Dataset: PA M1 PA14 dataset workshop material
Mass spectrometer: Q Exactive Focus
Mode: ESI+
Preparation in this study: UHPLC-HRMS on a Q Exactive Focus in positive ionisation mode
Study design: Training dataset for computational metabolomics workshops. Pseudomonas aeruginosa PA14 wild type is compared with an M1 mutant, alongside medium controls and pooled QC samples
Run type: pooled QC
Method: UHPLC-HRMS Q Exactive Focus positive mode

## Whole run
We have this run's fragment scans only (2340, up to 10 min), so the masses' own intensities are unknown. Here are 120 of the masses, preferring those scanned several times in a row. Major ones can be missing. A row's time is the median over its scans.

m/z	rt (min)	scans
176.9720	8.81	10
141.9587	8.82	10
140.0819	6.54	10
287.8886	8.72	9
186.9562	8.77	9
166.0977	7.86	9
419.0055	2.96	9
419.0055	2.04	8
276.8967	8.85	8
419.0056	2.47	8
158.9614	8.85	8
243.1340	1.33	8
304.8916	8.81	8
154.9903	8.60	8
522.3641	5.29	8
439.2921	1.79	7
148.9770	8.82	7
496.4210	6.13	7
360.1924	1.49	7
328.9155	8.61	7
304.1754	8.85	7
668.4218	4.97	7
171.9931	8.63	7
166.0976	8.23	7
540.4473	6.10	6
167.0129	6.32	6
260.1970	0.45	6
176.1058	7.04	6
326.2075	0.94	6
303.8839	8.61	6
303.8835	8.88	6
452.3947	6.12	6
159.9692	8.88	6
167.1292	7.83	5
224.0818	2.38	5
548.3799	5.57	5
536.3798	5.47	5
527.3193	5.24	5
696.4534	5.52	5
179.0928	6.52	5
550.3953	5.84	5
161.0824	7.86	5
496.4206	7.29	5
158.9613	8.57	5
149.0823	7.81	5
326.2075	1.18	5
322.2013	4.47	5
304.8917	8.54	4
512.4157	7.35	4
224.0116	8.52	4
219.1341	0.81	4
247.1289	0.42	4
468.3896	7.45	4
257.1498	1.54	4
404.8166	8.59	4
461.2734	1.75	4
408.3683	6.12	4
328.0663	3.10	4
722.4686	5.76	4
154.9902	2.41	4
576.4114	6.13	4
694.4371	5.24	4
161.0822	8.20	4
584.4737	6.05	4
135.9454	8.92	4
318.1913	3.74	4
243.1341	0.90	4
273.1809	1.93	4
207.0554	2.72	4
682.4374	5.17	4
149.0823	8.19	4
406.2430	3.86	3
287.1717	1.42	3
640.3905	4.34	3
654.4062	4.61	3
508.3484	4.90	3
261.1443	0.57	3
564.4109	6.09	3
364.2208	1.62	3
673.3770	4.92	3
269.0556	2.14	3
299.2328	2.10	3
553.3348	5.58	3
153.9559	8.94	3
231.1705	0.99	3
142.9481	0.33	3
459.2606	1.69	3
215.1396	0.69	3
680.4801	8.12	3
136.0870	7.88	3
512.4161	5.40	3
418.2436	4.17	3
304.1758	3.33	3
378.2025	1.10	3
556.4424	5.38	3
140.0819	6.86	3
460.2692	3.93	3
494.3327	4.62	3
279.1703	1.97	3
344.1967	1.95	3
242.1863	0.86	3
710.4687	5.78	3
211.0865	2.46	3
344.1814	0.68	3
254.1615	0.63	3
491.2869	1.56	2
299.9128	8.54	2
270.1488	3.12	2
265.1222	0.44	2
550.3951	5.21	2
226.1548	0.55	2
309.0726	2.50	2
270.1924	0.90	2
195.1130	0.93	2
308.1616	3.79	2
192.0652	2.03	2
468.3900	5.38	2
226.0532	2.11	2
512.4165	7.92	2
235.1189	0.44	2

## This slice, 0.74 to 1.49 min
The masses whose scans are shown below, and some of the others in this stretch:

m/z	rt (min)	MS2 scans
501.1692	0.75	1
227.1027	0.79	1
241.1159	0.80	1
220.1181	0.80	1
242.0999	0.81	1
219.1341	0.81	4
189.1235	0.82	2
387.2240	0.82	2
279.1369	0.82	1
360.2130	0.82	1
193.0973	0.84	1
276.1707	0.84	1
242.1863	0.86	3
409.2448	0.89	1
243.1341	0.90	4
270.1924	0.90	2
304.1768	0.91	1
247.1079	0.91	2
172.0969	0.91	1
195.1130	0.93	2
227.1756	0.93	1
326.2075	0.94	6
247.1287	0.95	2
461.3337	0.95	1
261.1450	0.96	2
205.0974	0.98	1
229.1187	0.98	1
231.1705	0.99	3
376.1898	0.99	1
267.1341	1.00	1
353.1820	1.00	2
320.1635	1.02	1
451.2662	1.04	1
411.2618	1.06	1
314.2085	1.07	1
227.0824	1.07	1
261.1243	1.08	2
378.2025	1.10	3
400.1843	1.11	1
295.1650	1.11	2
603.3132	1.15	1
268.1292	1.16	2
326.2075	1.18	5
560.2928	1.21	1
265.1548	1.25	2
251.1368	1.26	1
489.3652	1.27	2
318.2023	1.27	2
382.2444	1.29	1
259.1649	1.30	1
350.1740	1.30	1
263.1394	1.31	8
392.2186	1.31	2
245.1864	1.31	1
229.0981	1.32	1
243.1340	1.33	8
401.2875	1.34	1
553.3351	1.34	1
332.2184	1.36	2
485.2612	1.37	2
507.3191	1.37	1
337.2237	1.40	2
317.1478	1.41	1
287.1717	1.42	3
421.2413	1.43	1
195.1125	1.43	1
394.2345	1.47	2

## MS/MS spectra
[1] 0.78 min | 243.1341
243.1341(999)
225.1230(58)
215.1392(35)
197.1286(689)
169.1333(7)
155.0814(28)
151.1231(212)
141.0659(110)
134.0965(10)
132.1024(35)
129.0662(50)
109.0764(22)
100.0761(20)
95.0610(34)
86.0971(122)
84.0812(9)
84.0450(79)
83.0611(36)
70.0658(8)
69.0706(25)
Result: Ion C11H19N2O4+, likely [M+H]+ of C11H18N2O4; structure open. Estimated probability 0.95. Class: Carboxylic acids and derivatives.

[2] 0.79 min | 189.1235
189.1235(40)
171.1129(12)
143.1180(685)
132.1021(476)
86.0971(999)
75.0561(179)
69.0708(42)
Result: Ion C8H17N2O3+, likely [M+H]+ of C8H16N2O3; structure open. Estimated probability 0.98. Class: Carboxylic acids and derivatives.
Structure candidates for C8H16N2O3 [M+H]+, most likely first: Gly-Ile, CCC(C)C(NC(=O)CN)C(=O)O: 16% | Gly-Leu, CC(C)CC(NC(=O)CN)C(=O)O: 12% | not listed: 72%

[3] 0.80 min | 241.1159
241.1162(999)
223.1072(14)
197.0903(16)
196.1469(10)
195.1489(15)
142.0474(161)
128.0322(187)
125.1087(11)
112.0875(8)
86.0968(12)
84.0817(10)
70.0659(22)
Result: Ion C9H18N2NaO4+, likely [M+Na]+ of C9H18N2O4; structure open. Estimated probability 0.98. Class: Carboxylic acids and derivatives.

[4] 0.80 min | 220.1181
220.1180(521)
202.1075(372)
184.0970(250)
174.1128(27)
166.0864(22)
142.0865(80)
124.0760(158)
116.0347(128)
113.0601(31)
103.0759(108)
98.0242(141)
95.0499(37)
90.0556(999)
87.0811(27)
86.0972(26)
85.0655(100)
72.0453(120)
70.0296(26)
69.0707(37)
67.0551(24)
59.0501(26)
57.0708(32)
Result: Level 2: pantothenic acid | C9H17NO5 | [M+H]+ | CC(C)(CO)C(O)C(=O)NCCC(=O)O. Compound class: Organic oxygen compounds / Organooxygen compounds.

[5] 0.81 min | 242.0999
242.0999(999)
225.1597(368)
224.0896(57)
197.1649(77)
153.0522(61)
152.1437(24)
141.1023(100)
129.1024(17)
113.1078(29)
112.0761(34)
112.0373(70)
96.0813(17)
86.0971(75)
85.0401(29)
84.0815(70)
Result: Comes out with scan 4, and together they fit one molecule, C9H17NO5, as [M+H]+ there and [M+Na]+ here. That would make the ion C9H17NNaO5+.

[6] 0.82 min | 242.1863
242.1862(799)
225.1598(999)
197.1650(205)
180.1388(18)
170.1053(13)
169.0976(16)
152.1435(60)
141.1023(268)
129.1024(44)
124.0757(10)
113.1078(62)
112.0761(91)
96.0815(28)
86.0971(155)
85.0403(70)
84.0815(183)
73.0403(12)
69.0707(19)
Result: Ion C12H24N3O2+, likely [M+H]+ of C12H23N3O2; structure open. Estimated probability 0.74.
Structure candidates for C12H23N3O2 [M+H]+, most likely first: 3-(4-aminobutyl)-6-(2-methylpropyl)piperazine-2,5-dione, CC(C)CC1NC(=O)C(CCCCN)NC1=O: 40% | 3-(4-aminobutyl)-6-[(2S)-butan-2-yl]piperazine-2,5-dione, CCC(C)C1NC(=O)C(CCCCN)NC1=O (in silico): 10% | not listed: 50%

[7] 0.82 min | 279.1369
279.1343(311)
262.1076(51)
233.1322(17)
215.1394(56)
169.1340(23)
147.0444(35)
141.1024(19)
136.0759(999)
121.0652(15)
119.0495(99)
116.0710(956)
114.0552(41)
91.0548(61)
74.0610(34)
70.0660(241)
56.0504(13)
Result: Ion C11H23N2O4S+, likely [M+H]+ of C11H22N2O4S; structure open. Estimated probability 0.81. Class: Carboxylic acids and derivatives. This scan alone may not settle the call.
Structure candidates for C11H22N2O4S [M+H]+, most likely first: Ile-Met(O), CCC(C)C(N)C(=O)NC(CC[S+](C)[O-])C(=O)O: 26% | CC(C)CC(N)C(=O)NC(CCS(C)=O)C(=O)O: 7% | not listed: 67%

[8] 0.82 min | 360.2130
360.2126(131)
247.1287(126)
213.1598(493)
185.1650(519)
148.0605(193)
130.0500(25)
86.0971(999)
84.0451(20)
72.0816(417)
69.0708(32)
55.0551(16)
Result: Ion C16H30N3O6+, likely [M+H]+ of C16H29N3O6; structure open. Estimated probability 0.99. Class: Polypeptides.
Structure candidates for C16H29N3O6 [M+H]+, most likely first: Ile-Val-Glu, CCC(C)C(N)C(=O)NC(C(=O)NC(CCC(=O)O)C(=O)O)C(C)C: 48% | Leu-Val-Glu, CC(C)CC(N)C(=O)NC(C(=O)NC(CCC(=O)O)C(=O)O)C(C)C: 6% | Val-Ile-Glu, CCC(C)C(NC(=O)C(N)C(C)C)C(=O)NC(CCC(=O)O)C(=O)O: 4% | not listed: 42%

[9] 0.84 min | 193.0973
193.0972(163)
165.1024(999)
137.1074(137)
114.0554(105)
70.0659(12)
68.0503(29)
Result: The ion is C10H13N2O2+. Estimated probability 0.99.
Structure candidates for C10H12N2O2 [M+H]+, most likely first: O=C1C2CCCN2C(=O)C2=CCCN12 (in silico): 11% | not listed: 89%

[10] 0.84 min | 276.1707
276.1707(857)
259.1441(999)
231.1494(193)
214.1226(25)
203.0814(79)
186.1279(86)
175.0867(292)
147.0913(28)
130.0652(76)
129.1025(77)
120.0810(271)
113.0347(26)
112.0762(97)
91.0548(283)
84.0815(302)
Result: Ion C15H22N3O2+, likely [M+H]+ of C15H21N3O2; structure open. Estimated probability 0.97. Class: Carboxylic acids and derivatives.
Structure candidates for C15H21N3O2 [M+H]+, most likely first: 3-(4-aminobutyl)-6-benzylpiperazine-2,5-dione, NCCCCC1NC(=O)C(Cc2ccccc2)NC1=O: 17% | CC(C)(N)CC1NC(=O)C(Cc2ccccc2)NC1=O (in silico): 5% | not listed: 78%

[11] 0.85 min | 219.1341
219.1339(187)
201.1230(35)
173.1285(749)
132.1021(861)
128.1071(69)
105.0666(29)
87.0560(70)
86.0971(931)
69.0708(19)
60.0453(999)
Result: Appears at about the same time as scan 3, and together they fit one molecule, C9H18N2O4, as [M+Na]+ there and [M+H]+ here. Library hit: Serylleucine; C9H18N2O4; [M+H]+; C(C)(C)CC(NC(=O)C(N)CO)C(=O)O. A positional isomer or stereoisomer could give the same spectrum. Compound class: Carboxylic acids and derivatives.

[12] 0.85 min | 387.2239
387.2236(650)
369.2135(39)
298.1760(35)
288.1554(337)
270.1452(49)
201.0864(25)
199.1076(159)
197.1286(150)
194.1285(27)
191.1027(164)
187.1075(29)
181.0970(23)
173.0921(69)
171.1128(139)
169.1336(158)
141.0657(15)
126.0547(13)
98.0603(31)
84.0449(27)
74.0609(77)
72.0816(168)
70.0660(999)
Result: Ion C17H31N4O6+, likely [M+H]+ of C17H30N4O6; structure open. Estimated probability 1.00. Class: Polypeptides.
Structure candidates for C17H30N4O6 [M+H]+, most likely first: CC(NC(=O)C(NC(=O)C1CCCN1C(=O)C(N)C(C)C)C(C)O)C(=O)O (in silico): 18% | not listed: 82%

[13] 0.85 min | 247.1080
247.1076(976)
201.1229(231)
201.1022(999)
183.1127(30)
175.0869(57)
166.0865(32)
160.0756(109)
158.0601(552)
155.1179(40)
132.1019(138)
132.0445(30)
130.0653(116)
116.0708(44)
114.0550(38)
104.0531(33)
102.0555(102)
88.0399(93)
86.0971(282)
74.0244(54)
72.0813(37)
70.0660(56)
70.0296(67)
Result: Ion C13H15N2O3+, likely [M+H]+ of C13H14N2O3; structure open. Estimated probability 0.93. Class: Carboxylic acids and derivatives.
Structure candidates for C13H14N2O3 [M+H]+, most likely first: CC1NC(C(=O)O)CC12C(=O)Nc1ccccc12 (in silico): 13% | not listed: 87%

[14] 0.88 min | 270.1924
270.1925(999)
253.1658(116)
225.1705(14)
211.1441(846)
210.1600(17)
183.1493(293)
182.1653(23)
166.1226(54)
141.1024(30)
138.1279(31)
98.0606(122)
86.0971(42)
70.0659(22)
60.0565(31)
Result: Ion C12H24N5O2+, likely [M+H]+ of C12H23N5O2; structure open. Estimated probability 0.99. Class: Carboxylic acids and derivatives.
Structure candidates for C12H23N5O2 [M+H]+, most likely first: cyclo(L-Leu-Arg), CC(C)CC1NC(=O)C(CCCNC(=N)N)NC1=O: 44% | CCC(C)C1NC(=O)C(CCCNC(=N)N)NC1=O (in silico): 7% | not listed: 49%

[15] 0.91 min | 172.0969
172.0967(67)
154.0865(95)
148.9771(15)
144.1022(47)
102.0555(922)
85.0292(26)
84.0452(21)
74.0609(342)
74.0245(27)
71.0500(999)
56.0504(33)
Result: Ion C8H14NO3+, likely [M+H]+ of C8H13NO3; structure open. Estimated probability 0.94. Class: Carboxylic acids and derivatives.
Structure candidates for C8H13NO3 [M+H]+, most likely first: C4-homoserine lactone, CCCC(=O)NC1CCOC1=O: 48% | CCCC(=O)N1CCC(O)C1=O (in silico): 6% | CCCC(=O)NC1C(=O)OC1C (in silico): 4% | N-[(2R)-1,4-dioxobutan-2-yl]butanamide, CCCC(=O)NC(C=O)CC=O: 4% | not listed: 38%

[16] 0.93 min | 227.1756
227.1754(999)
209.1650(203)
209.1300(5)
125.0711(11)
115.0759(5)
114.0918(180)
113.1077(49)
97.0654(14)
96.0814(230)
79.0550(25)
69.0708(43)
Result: The ion is C12H23N2O2+. Estimated probability 0.99.

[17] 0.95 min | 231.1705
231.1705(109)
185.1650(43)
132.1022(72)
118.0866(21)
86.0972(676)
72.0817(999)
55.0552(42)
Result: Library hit: ValylIsoleucine; C11H22N2O3; [M+H]+; CCC(C)C(NC(=O)C(N)C(C)C)C(=O)O. A positional isomer or stereoisomer could give the same spectrum. Class: Organic acids and derivatives > Carboxylic acids and derivatives.

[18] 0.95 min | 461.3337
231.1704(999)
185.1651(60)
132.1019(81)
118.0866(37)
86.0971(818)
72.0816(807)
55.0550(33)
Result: Appears at about the same time as scan 17, and the two masses fit one molecule, C11H22N2O3, as [M+H]+ there and [2M+H]+ here. So this ion is probably C22H45N4O6+.

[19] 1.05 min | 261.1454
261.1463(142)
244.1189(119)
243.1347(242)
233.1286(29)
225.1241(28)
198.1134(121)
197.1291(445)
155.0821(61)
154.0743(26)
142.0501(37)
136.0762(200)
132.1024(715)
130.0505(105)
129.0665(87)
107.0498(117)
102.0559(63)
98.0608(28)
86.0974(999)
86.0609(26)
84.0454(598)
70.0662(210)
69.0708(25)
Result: Precursor loses NH3 to 244.1189, H2O to 243.1347, CH2O2 + H2O to 197.1291, C5H7NO3 to 132.1024. Tentatively gamma-Glutamylleucine, CC(C)CC(NC(=O)CCC(N)C(=O)O)C(=O)O or a related isomer (C11H20N2O5, [M+H]+). Estimated probability 0.65.
Structure candidates for C11H20N2O5 [M+H]+, most likely first: gamma-Glutamylleucine, CC(C)CC(NC(=O)CCC(N)C(=O)O)C(=O)O: 37% | gamma-Glu-Ile, CCC(C)C(NC(=O)CCC(N)C(=O)O)C(=O)O: 11% | 2-[[(4S)-4-amino-4-carboxybutanoyl]amino]hexanoic acid, CCCCC(NC(=O)CCC(N)C(=O)O)C(=O)O: 3% | not listed: 49%

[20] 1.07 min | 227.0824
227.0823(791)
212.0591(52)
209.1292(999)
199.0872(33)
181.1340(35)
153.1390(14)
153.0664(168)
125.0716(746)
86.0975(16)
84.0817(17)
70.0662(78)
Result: No confident formula. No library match.

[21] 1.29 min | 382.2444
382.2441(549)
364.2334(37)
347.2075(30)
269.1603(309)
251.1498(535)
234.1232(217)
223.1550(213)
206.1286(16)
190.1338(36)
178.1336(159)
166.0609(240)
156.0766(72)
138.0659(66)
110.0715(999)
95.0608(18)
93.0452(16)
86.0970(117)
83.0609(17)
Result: Ion C18H32N5O4+, likely [M+H]+ of C18H31N5O4; structure open. Estimated probability 1.00. Class: Polypeptides.
Structure candidates for C18H31N5O4 [M+H]+, most likely first: CC(C)CC(N)C(=O)NC(Cc1cnc[nH]1)C(=O)NC(CC(C)C)C(=O)O: 15% | CCC(C)C(NC(=O)C(Cc1cnc[nH]1)NC(=O)C(N)CC(C)C)C(=O)O: 9% | CCC(C)C(N)C(=O)NC(Cc1cnc[nH]1)C(=O)NC(CC(C)C)C(=O)O: 5% | CCC(C)C(N)C(=O)NC(Cc1cnc[nH]1)C(=O)NC(C(=O)O)C(C)CC: 4% | not listed: 67%

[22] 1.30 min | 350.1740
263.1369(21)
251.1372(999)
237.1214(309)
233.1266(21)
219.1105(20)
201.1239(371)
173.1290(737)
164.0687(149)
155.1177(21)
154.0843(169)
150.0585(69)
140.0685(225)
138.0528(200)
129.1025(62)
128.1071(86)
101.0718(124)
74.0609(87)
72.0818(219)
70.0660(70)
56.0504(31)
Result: Ion C14H28N3O5S+, likely [M+H]+ of C14H27N3O5S; structure open. Estimated probability 0.99. Class: Carboxylic acids and derivatives.
Structure candidates for C14H27N3O5S [M+H]+, most likely first: Thr-Val-Met, CSCCC(NC(=O)C(NC(=O)C(N)C(C)O)C(C)C)C(=O)O: 48% | not listed: 52%

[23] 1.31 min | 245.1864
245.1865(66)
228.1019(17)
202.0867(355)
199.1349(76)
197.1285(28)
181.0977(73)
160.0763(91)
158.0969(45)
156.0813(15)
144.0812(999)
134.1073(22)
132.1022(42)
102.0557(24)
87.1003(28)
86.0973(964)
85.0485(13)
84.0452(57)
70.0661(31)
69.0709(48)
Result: Ion C12H25N2O3+, likely [M+H]+ of C12H24N2O3; structure open. Much of the strong signal is not assigned to this ion.

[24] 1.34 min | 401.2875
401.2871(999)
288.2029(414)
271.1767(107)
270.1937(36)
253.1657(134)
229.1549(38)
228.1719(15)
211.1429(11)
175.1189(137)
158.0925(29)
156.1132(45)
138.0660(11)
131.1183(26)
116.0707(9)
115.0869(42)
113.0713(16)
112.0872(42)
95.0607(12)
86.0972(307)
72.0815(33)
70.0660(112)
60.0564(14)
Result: Tentatively Ile-Arg-Leu, CCC(C)C(N)C(=O)NC(CCCN=C(N)N)C(=O)NC(CC(C)C)C(=O)O or a related isomer (C18H36N6O4, [M+H]+). Estimated probability 0.53. Class: Polypeptides.

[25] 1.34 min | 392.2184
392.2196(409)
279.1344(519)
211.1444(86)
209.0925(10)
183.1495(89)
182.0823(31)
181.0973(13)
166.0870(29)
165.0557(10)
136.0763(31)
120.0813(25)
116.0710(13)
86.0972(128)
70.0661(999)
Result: Tentatively Ile-Pro-Tyr, CCC(C)C(N)C(=O)N1CCCC1C(=O)NC(Cc1ccc(O)cc1)C(=O)O or a related isomer (C20H29N3O5, [M+H]+). Estimated probability 0.53. Class: Carboxylic acids and derivatives.
Structure candidates for C20H29N3O5 [M+H]+, most likely first: Ile-Pro-Tyr, CCC(C)C(N)C(=O)N1CCCC1C(=O)NC(Cc1ccc(O)cc1)C(=O)O: 29% | Leu-Pro-Tyr, CC(C)CC(N)C(=O)N1CCCC1C(=O)NC(Cc1ccc(O)cc1)C(=O)O: 15% | not listed: 56%

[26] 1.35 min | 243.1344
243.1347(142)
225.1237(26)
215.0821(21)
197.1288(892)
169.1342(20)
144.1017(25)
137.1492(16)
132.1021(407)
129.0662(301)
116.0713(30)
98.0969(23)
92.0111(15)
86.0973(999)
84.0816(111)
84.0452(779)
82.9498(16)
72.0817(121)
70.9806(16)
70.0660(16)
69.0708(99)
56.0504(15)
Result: Precursor loses CH2O2 to 197.1288. Ion C11H19N2O4+, likely [M+H]+ of C11H18N2O4; structure open. Estimated probability 0.83. Class: Carboxylic acids and derivatives.
Structure candidates for C11H18N2O4 [M+H]+, most likely first: 3-(5-butan-2-yl-3,6-dioxopiperazin-2-yl)propanoic acid, CCC(C)C1NC(=O)C(CCC(=O)O)NC1=O: 7% | PyroglutamylIsoleucine, CCC(C)C(NC(=O)C1CCC(=O)N1)C(=O)O: 6% | Pyroglutamylleucine, CC(C)CC(NC(=O)C1CCC(=O)N1)C(=O)O: 5% | not listed: 82%

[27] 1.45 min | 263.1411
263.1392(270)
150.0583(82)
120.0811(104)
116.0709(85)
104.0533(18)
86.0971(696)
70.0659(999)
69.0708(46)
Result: Ion C11H23N2O3S+, likely [M+H]+ of C11H22N2O3S; structure open. Estimated probability 0.93. Class: Carboxylic acids and derivatives.
Structure candidates for C11H22N2O3S [M+H]+, most likely first: Leu-met, CSCCC(NC(=O)C(N)CC(C)C)C(=O)O: 17% | H-Ile-Met-OH, CCC(C)C(N)C(=O)NC(CCSC)C(=O)O: 7% | not listed: 76%

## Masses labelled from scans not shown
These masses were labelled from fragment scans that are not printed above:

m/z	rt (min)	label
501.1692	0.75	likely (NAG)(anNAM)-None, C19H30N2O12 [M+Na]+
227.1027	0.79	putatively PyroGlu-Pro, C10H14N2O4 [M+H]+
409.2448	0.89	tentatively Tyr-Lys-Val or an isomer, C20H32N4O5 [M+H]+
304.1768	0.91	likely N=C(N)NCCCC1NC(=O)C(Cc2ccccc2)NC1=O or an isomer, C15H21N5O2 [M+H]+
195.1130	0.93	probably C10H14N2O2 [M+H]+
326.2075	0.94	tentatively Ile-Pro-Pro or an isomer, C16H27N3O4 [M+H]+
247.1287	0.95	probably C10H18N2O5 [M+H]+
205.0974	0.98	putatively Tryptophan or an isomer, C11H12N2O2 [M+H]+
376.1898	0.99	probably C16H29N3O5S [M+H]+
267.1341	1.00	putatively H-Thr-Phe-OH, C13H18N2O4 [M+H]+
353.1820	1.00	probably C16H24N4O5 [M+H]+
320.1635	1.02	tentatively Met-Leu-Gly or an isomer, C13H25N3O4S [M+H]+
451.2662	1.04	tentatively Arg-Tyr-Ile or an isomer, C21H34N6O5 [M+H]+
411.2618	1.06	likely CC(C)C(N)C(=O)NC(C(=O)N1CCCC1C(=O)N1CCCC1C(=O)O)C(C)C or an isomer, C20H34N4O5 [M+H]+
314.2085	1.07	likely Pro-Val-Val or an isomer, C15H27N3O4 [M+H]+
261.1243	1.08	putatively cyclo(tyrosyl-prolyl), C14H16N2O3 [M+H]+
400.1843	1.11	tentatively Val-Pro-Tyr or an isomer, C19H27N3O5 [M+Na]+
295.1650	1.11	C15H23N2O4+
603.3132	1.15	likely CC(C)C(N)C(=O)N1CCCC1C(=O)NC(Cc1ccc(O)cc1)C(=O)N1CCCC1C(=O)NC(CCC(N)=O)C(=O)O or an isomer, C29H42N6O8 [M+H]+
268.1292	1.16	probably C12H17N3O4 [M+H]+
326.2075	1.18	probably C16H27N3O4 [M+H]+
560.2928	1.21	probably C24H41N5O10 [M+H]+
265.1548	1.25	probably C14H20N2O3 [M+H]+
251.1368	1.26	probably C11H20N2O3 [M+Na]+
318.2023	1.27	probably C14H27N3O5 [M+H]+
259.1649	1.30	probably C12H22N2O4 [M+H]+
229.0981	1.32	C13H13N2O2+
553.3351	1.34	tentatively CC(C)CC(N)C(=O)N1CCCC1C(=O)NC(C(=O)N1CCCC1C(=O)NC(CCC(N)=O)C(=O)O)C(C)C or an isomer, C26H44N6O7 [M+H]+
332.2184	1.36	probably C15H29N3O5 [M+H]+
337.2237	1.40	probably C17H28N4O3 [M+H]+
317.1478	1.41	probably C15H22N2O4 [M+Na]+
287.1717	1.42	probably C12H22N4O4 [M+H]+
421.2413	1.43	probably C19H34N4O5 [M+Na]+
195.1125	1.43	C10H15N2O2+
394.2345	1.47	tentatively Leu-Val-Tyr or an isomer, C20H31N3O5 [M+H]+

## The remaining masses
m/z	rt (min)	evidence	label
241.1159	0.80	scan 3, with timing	probably [M+Na]+ of the molecule that gives 219.1341 (putatively Serylleucine or an isomer)
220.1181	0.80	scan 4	putatively pantothenic acid, C9H17NO5 [M+H]+
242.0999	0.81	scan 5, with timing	probably [M+Na]+ of the molecule that gives 220.1181 (putatively pantothenic acid)
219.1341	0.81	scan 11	putatively Serylleucine or an isomer, C9H18N2O4 [M+H]+
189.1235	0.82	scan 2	probably C8H16N2O3 [M+H]+
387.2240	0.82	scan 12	probably C17H30N4O6 [M+H]+
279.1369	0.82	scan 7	probably C11H22N2O4S [M+H]+
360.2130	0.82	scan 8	probably C16H29N3O6 [M+H]+
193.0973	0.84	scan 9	C10H13N2O2+
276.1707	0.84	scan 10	probably C15H21N3O2 [M+H]+
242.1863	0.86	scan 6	probably C12H23N3O2 [M+H]+
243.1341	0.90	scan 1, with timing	probably [M+H-H2O]+ of the molecule that gives 261.1450 (tentatively gamma-Glutamylleucine or an isomer)
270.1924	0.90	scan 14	probably C12H23N5O2 [M+H]+
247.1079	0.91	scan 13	probably C13H14N2O3 [M+H]+
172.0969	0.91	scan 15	probably C8H13NO3 [M+H]+
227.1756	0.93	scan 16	C12H23N2O2+
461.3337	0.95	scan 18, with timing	probably [2M+H]+ of the molecule that gives 231.1705 (putatively ValylIsoleucine or an isomer)
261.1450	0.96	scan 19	tentatively gamma-Glutamylleucine or an isomer, C11H20N2O5 [M+H]+
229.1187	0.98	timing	probably [M+H-H2O]+ of the molecule that gives 247.1287 (C10H18N2O5)
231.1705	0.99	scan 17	putatively ValylIsoleucine or an isomer, C11H22N2O3 [M+H]+
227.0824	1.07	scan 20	unknown
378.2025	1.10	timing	probably [M+H]+ of the molecule that gives 400.1843 (tentatively Val-Pro-Tyr or an isomer)
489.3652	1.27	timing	probably [2M+H]+ of the molecule that gives 245.1864 (C12H24N2O3)
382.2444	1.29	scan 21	probably C18H31N5O4 [M+H]+
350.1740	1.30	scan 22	probably C14H27N3O5S [M+H]+
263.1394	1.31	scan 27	probably C11H22N2O3S [M+H]+
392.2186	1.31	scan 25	tentatively Ile-Pro-Tyr or an isomer, C20H29N3O5 [M+H]+
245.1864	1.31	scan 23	probably C12H24N2O3 [M+H]+ (the spectrum may be mixed)
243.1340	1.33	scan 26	probably C11H18N2O4 [M+H]+
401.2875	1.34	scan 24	tentatively Ile-Arg-Leu or an isomer, C18H36N6O4 [M+H]+
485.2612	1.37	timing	probably [2M+H]+ of the molecule that gives 243.1340 (C11H18N2O4)
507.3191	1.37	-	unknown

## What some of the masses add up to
- At 0.80 min, 2 masses probably come from one molecule, putatively pantothenic acid (C9H17NO5): 220.1181 [M+H]+ and 242.0999 [M+Na]+.
- At 0.81 min, 2 masses probably come from one molecule, putatively Serylleucine or an isomer (C9H18N2O4): 219.1341 [M+H]+ and 241.1159 [M+Na]+.
- At 0.95 min, 2 masses probably come from one molecule, C10H18N2O5: 247.1287 [M+H]+ and 229.1187 [M+H-H2O]+.
- At 0.96 min, 2 masses probably come from one molecule, tentatively gamma-Glutamylleucine or an isomer (C11H20N2O5): 261.1450 [M+H]+ and 243.1341 [M+H-H2O]+.
- At 0.99 min, 2 masses probably come from one molecule, putatively ValylIsoleucine or an isomer (C11H22N2O3): 231.1705 [M+H]+ and 461.3337 [2M+H]+.
- At 1.11 min, 2 masses probably come from one molecule, tentatively Val-Pro-Tyr or an isomer (C19H27N3O5): 400.1843 [M+Na]+ and 378.2025 [M+H]+.
- At 1.31 min, 2 masses probably come from one molecule, C12H24N2O3: 245.1864 [M+H]+ and 489.3652 [2M+H]+.
- At 1.33 min, 2 masses probably come from one molecule, C11H18N2O4: 243.1340 [M+H]+ and 485.2612 [2M+H]+.